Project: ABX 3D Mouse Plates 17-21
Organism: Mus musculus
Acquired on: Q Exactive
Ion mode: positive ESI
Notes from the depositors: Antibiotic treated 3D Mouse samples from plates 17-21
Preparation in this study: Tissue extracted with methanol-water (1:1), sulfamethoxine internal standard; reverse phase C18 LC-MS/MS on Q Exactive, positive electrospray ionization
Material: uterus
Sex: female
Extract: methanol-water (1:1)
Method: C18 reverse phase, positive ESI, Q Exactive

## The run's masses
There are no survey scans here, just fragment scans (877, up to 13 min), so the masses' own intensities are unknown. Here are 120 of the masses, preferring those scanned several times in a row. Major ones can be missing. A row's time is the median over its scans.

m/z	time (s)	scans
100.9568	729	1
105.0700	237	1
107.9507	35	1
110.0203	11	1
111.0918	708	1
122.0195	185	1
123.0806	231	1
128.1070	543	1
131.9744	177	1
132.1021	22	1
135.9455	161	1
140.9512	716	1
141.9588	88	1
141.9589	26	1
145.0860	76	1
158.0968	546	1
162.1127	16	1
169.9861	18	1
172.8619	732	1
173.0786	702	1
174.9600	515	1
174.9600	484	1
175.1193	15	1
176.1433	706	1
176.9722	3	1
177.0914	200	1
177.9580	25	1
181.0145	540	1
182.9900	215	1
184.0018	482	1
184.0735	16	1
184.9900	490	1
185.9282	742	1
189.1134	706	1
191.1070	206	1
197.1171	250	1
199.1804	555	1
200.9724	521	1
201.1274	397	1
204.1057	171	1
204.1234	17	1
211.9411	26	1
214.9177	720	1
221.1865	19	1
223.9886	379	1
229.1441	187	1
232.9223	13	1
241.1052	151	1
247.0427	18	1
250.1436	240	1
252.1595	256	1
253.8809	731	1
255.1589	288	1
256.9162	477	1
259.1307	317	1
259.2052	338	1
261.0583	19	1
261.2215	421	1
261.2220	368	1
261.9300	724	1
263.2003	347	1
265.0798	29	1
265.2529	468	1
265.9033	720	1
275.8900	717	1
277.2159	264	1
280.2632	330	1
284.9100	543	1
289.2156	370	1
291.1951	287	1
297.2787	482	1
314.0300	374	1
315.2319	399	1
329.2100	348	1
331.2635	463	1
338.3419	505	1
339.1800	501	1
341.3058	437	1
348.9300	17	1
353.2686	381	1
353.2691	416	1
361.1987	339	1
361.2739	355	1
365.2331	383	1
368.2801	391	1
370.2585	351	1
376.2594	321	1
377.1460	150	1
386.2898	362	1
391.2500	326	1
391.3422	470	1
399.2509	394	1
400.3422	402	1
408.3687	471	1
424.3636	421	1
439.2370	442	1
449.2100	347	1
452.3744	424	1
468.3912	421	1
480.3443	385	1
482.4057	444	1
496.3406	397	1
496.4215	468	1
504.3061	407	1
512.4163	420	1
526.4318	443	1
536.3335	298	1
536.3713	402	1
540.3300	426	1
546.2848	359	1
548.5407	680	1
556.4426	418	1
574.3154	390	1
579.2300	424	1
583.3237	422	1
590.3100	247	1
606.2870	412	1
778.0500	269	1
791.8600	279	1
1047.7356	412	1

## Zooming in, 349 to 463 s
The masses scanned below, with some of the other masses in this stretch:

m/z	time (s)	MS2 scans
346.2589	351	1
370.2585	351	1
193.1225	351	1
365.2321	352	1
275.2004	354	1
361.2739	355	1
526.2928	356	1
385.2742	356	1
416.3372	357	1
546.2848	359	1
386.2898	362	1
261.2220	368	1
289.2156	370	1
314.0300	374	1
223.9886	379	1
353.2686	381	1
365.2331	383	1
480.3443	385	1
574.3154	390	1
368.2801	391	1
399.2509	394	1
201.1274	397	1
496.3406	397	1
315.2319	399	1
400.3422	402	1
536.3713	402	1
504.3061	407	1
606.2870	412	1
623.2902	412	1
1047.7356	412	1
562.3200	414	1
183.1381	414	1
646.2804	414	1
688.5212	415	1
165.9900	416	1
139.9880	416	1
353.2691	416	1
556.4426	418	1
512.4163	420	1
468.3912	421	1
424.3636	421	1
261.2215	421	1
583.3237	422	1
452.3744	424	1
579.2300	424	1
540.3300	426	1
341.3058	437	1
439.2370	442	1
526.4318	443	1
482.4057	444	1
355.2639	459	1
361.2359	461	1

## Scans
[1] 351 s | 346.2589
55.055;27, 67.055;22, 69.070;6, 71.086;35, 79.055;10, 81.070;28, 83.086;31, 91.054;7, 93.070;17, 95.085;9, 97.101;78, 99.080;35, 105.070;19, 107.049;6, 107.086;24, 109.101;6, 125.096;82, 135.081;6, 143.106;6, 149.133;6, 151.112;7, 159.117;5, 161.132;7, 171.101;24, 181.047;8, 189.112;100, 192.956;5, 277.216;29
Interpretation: Ion formula C18H36NO5+; adduct and structure open. Confidence 0.91.
Assigned peaks: 189.112 = C9H17O4+ | 171.101 = C9H15O3+ | 161.132 = C12H17+ | 159.117 = C12H15+ | 151.112 = C10H15O+ | 149.133 = C11H17+ | 143.106 = C8H15O2+ | 135.081 = C9H11O+ | 125.096 = C8H13O+ | 109.101 = C8H13+ | 107.086 = C8H11+ | 107.049 = C7H7O+ | 105.070 = C8H9+ | 99.080 = C6H11O+ | 97.101 = C7H13+ | 95.085 = C7H11+ | 93.070 = C7H9+ | 91.054 = C7H7+ | 83.086 = C6H11+ | 81.070 = C6H9+ | 79.055 = C6H7+ | 71.086 = C5H11+ | 69.070 = C5H9+ | 67.055 = C5H7+ | 55.055 = C4H7+

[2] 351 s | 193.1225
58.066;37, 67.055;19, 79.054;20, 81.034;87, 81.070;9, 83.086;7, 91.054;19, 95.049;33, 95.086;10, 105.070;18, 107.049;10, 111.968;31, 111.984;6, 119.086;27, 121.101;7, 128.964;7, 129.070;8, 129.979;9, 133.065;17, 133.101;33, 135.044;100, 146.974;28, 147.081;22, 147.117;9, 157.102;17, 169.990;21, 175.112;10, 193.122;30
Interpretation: Ion formula C12H17O2+; adduct and structure open. Confidence 0.98.
Ranked candidates for C12H18O3 [M+H-H2O]+: 0.46 2-furan-octanoic acid, O=C(O)CCCCCCCc1ccco1 | 0.05 Jasmonic acid, CCC=CCC1C(=O)CCC1CC(=O)O | 0.49 other
Assigned peaks: 193.122 = precursor | 175.112 = C12H15O+ (loss of H2O) | 157.102 = C12H13+ (loss of 2 H2O) | 147.117 = C11H15+ (loss of CH2O2) | 147.081 = C10H11O+ (loss of C2H6O) | 135.044 = C8H7O2+ (loss of C4H10) | 133.101 = C10H13+ (loss of C2H4O2) | 133.065 = C9H9O+ (loss of C3H8O) | 129.070 = C10H9+ | 121.101 = C9H13+ (loss of C3H4O2) | 119.086 = C9H11+ (loss of C3H6O2) | 107.049 = C7H7O+ (loss of C5H10O) | 105.070 = C8H9+ (loss of C4H8O2) | 95.086 = C7H11+ (loss of C5H6O2) | 95.049 = C6H7O+ (loss of C6H10O) | 91.054 = C7H7+ | 83.086 = C6H11+ | 81.070 = C6H9+ | 81.034 = C5H5O+ | 79.054 = C6H7+ | 67.055 = C5H7+

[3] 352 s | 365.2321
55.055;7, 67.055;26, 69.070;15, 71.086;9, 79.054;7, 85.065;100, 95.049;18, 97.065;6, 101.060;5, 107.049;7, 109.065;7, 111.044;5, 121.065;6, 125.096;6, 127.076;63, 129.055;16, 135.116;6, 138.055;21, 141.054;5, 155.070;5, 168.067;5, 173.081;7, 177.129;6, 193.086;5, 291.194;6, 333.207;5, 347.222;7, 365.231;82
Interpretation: Ion formula probably C21H33O5+. Confidence 0.88.
Assigned peaks: 365.231 = precursor | 347.222 = C21H31O4+ (loss of H2O) | 333.207 = C20H29O4+ (loss of CH4O) | 193.086 = C11H13O3+ | 173.081 = C8H13O4+ | 155.070 = C8H11O3+ | 141.054 = C7H9O3+ | 135.116 = C10H15+ | 129.055 = C6H9O3+ | 127.076 = C7H11O2+ | 125.096 = C8H13O+ | 121.065 = C8H9O+ | 111.044 = C6H7O2+ | 109.065 = C7H9O+ | 107.049 = C7H7O+ | 101.060 = C5H9O2+ | 97.065 = C6H9O+ | 95.049 = C6H7O+ | 85.065 = C5H9O+ | 79.054 = C6H7+ | 71.086 = C5H11+ | 69.070 = C5H9+ | 67.055 = C5H7+ | 55.055 = C4H7+

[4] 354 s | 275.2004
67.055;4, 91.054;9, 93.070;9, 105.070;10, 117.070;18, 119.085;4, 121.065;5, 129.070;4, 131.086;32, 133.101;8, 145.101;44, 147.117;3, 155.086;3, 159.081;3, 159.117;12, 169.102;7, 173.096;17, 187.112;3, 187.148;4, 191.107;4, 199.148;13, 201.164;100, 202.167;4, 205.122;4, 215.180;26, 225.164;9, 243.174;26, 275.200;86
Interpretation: Ion formula C18H27O2+; adduct and structure open. Confidence 0.99.
Assigned peaks: 275.200 = precursor | 243.174 = C17H23O+ (loss of CH4O) | 225.164 = C17H21+ | 215.180 = C16H23+ (loss of C2H4O2) | 201.164 = C15H21+ (loss of C3H6O2) | 199.148 = C15H19+ (loss of C3H8O2) | 191.107 = C12H15O2+ (loss of C6H12) | 187.148 = C14H19+ (loss of C4H8O2) | 173.096 = C12H13O+ | 159.117 = C12H15+ | 145.101 = C11H13+ | 133.101 = C10H13+ | 131.086 = C10H11+ | 129.070 = C10H9+ | 121.065 = C8H9O+ | 117.070 = C9H9+ | 105.070 = C8H9+ | 93.070 = C7H9+ | 91.054 = C7H7+ | 67.055 = C5H7+

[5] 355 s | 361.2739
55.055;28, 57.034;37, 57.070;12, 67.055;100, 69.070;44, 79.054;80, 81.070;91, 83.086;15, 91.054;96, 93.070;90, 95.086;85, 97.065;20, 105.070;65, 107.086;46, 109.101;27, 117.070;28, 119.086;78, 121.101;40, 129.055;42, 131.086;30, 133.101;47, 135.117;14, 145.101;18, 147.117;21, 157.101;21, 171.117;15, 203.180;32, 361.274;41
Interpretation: Ion formula C23H37O3+; adduct and structure open. Confidence 1.00.
Assigned peaks: 361.274 = precursor | 203.180 = C15H23+ | 171.117 = C13H15+ | 157.101 = C12H13+ | 147.117 = C11H15+ | 145.101 = C11H13+ | 135.117 = C10H15+ | 133.101 = C10H13+ | 131.086 = C10H11+ | 129.055 = C6H9O3+ | 121.101 = C9H13+ | 119.086 = C9H11+ | 117.070 = C9H9+ | 109.101 = C8H13+ | 107.086 = C8H11+ | 105.070 = C8H9+ | 97.065 = C6H9O+ | 95.086 = C7H11+ | 93.070 = C7H9+ | 91.054 = C7H7+ | 83.086 = C6H11+ | 81.070 = C6H9+ | 79.054 = C6H7+ | 69.070 = C5H9+ | 67.055 = C5H7+ | 57.070 = C4H9+ | 57.034 = C3H5O+ | 55.055 = C4H7+

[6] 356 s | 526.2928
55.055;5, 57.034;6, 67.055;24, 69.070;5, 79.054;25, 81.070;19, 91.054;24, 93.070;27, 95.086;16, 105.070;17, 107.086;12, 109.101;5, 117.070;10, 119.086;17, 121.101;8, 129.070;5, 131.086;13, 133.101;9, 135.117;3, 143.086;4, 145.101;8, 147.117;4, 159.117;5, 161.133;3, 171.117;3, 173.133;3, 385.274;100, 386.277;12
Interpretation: Level 3: LPE 22:6 | C27H44NO7P | [M+H]+. Double-bond position and branching are not determined.
Assigned peaks: 385.274 = C25H37O3+ | 159.117 = C12H15+ | 147.117 = C11H15+ | 145.101 = C11H13+ | 133.101 = C10H13+ | 131.086 = C10H11+ | 129.070 = C10H9+ | 121.101 = C9H13+ | 119.086 = C9H11+ | 117.070 = C9H9+ | 109.101 = C8H13+ | 107.086 = C8H11+ | 105.070 = C8H9+ | 95.086 = C7H11+ | 93.070 = C7H9+ | 91.054 = C7H7+ | 81.070 = C6H9+ | 79.054 = C6H7+ | 69.070 = C5H9+ | 67.055 = C5H7+ | 57.034 = C3H5O+ | 55.055 = C4H7+

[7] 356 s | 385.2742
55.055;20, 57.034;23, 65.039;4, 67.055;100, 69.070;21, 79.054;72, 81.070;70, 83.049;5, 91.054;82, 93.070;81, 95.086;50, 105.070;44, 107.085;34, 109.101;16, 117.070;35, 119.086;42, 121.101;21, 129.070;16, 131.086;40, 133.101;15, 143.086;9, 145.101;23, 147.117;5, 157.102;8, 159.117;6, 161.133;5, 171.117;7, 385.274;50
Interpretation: Ion formula C25H37O3+; adduct and structure open. Confidence 0.99.
Assigned peaks: 385.274 = precursor | 171.117 = C13H15+ | 161.133 = C12H17+ | 159.117 = C12H15+ | 157.102 = C12H13+ | 147.117 = C11H15+ | 145.101 = C11H13+ | 143.086 = C11H11+ | 133.101 = C10H13+ | 131.086 = C10H11+ | 129.070 = C10H9+ | 121.101 = C9H13+ | 119.086 = C9H11+ | 117.070 = C9H9+ | 109.101 = C8H13+ | 107.085 = C8H11+ | 105.070 = C8H9+ | 95.086 = C7H11+ | 93.070 = C7H9+ | 91.054 = C7H7+ | 83.049 = C5H7O+ | 81.070 = C6H9+ | 79.054 = C6H7+ | 69.070 = C5H9+ | 67.055 = C5H7+ | 65.039 = C5H5+ | 57.034 = C3H5O+ | 55.055 = C4H7+

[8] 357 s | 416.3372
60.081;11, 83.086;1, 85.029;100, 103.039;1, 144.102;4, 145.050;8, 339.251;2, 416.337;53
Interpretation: [M+H]+ of CAR 16:0;O, C23H45NO5 (rule-based lipid annotation). The places of the oxygens and of any double bond are not determined.
Assigned peaks: 416.337 = precursor | 145.050 = C6H9O4+ | 85.029 = C4H5O2+ | 60.081 = C3H10N+

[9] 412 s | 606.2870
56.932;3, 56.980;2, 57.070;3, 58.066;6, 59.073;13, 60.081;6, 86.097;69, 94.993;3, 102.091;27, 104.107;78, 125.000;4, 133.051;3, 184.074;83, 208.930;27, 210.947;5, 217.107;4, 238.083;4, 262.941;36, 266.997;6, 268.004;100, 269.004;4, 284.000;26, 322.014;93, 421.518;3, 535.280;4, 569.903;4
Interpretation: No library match. Formula: undetermined. Low-mass fragments fit 104.107 C5H14NO+, 102.091 C5H12NO+, 86.097 C5H12N+, 60.081 C3H10N+, 58.066 C3H8N+.

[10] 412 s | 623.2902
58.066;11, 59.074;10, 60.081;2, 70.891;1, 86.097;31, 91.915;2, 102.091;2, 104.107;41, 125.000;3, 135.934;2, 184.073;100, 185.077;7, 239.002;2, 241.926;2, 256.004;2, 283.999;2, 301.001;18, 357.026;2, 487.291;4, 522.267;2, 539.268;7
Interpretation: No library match. Formula: undetermined. Low-mass fragments fit 104.107 C5H14NO+, 86.097 C5H12N+, 58.066 C3H8N+.

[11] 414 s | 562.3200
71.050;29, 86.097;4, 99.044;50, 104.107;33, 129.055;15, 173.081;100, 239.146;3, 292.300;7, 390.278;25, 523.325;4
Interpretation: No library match. Candidate ion formulas, none certain: C31H48NO6S+ 0.75; C27H48NO11+ 0.09. The first would be C31H47NO6S as [M+H]+. Assuming C31H48NO6S+: assigned product ions: 292.300 C20H38N+, 173.081 C8H13O4+, 129.055 C6H9O3+, 104.107 C5H14NO+, 99.044 C5H7O2+, 86.097 C5H12N+, 71.050 C4H7O+.

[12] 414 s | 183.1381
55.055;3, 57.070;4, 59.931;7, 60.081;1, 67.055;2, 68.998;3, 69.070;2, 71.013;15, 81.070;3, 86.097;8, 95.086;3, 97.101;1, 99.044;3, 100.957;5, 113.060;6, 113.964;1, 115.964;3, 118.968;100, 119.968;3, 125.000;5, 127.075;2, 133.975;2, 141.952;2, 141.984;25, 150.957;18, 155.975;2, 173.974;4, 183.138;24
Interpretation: Ion formula probably C11H19O2+. Much of the strong signal is not assigned to this ion.

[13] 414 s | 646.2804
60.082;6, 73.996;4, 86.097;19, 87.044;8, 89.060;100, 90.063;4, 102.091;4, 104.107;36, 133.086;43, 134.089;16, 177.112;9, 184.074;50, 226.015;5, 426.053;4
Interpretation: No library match. Formula: undetermined. Low-mass fragments fit 104.107 C5H14NO+, 89.060 C4H9O2+, 87.044 C4H7O2+, 86.097 C5H12N+, 60.082 C3H10N+.

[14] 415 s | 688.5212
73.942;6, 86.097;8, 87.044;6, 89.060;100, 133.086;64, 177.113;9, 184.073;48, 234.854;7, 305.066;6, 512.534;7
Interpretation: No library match. Formula: undetermined. Low-mass fragments fit 133.086 C6H13O3+, 89.060 C4H9O2+, 87.044 C4H7O2+, 86.097 C5H12N+.

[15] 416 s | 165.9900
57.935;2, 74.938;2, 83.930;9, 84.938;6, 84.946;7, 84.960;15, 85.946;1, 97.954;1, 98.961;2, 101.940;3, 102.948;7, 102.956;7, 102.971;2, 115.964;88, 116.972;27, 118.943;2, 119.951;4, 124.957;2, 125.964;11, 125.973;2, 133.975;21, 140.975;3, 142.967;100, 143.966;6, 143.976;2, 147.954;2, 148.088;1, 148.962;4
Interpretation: Likely inorganic or metal-containing ion. Confidence 0.80.

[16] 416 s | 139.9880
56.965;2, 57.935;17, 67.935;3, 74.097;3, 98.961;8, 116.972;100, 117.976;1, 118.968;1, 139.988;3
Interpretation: Likely inorganic or metal-containing ion. A better scan would help confirm this. Confidence 0.78.

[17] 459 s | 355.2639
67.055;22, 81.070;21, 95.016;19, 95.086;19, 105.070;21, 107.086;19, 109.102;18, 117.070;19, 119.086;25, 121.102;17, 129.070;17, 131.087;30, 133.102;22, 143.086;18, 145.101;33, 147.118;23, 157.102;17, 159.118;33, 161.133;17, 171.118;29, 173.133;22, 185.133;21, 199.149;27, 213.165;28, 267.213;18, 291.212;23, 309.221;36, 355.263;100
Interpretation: Tentatively the lipid FA 22:6;O ethyl ester (C24H36O3, [M+H-H2O]+). Confidence 0.84.
Assigned peaks: 355.263 = precursor | 309.221 = C22H29O+ (loss of C2H6O) | 291.212 = C22H27+ | 213.165 = C16H21+ | 199.149 = C15H19+ | 185.133 = C14H17+ | 173.133 = C13H17+ | 171.118 = C13H15+ | 161.133 = C12H17+ | 159.118 = C12H15+ | 157.102 = C12H13+ | 147.118 = C11H15+ | 145.101 = C11H13+ | 143.086 = C11H11+ | 133.102 = C10H13+ | 129.070 = C10H9+ | 121.102 = C9H13+ | 119.086 = C9H11+ | 117.070 = C9H9+ | 109.102 = C8H13+ | 107.086 = C8H11+ | 105.070 = C8H9+ | 95.086 = C7H11+ | 81.070 = C6H9+ | 67.055 = C5H7+

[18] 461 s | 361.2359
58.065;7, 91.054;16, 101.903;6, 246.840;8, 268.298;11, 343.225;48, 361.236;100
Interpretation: C20H34NaO4+; most likely C20H34O4 as [M+Na]+. No structure assigned. Confidence 0.74.
Assigned peaks: 361.236 = precursor | 343.225 = C20H32NaO3+ (loss of H2O) | 91.054 = C7H7+

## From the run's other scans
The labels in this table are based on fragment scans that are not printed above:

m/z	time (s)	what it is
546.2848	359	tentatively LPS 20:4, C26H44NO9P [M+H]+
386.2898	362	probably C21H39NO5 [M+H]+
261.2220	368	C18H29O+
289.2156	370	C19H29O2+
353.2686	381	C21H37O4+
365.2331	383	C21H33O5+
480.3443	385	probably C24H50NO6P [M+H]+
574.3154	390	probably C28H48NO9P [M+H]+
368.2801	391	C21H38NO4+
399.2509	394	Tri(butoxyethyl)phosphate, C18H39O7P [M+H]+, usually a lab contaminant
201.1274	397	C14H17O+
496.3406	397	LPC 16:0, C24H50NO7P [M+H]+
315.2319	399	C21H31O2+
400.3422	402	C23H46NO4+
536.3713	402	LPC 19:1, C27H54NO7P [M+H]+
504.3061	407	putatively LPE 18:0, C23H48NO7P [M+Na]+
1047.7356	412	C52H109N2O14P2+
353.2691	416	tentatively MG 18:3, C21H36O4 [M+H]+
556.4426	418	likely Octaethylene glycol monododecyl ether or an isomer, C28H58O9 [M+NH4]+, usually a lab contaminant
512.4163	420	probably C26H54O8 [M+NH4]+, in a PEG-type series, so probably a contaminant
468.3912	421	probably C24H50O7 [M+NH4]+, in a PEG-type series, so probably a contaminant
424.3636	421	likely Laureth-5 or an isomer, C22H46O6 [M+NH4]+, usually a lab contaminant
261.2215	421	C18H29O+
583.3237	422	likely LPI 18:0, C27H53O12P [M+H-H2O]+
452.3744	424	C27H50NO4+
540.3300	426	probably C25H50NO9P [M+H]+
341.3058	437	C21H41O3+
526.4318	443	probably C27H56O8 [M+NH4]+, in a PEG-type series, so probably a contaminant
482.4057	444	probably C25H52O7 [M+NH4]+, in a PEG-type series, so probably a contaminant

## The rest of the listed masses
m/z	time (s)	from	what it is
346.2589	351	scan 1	C18H36NO5+
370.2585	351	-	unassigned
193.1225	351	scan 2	C12H17O2+
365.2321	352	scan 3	tentatively C21H33O5+
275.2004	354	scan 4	C18H27O2+
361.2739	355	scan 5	C23H37O3+
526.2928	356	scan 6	LPE 22:6, C27H44NO7P [M+H]+
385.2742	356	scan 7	C25H37O3+
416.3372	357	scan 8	CAR 16:0;O, C23H45NO5 [M+H]+
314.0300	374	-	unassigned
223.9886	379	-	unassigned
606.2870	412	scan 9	unassigned
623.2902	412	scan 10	unassigned
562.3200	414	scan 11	unassigned
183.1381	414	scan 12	tentatively C11H19O2+ (the spectrum may be mixed)
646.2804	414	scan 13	unassigned
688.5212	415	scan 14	unassigned
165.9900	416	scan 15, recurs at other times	probably an inorganic or metal-containing ion (perhaps background, or a peak's tail)
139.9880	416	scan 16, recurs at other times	probably an inorganic or metal-containing ion (perhaps background, or a peak's tail)
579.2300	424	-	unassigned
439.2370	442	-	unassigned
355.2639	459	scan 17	tentatively FA 22:6;O ethyl ester, C24H36O3 [M+H-H2O]+
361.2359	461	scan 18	probably C20H34O4 [M+Na]+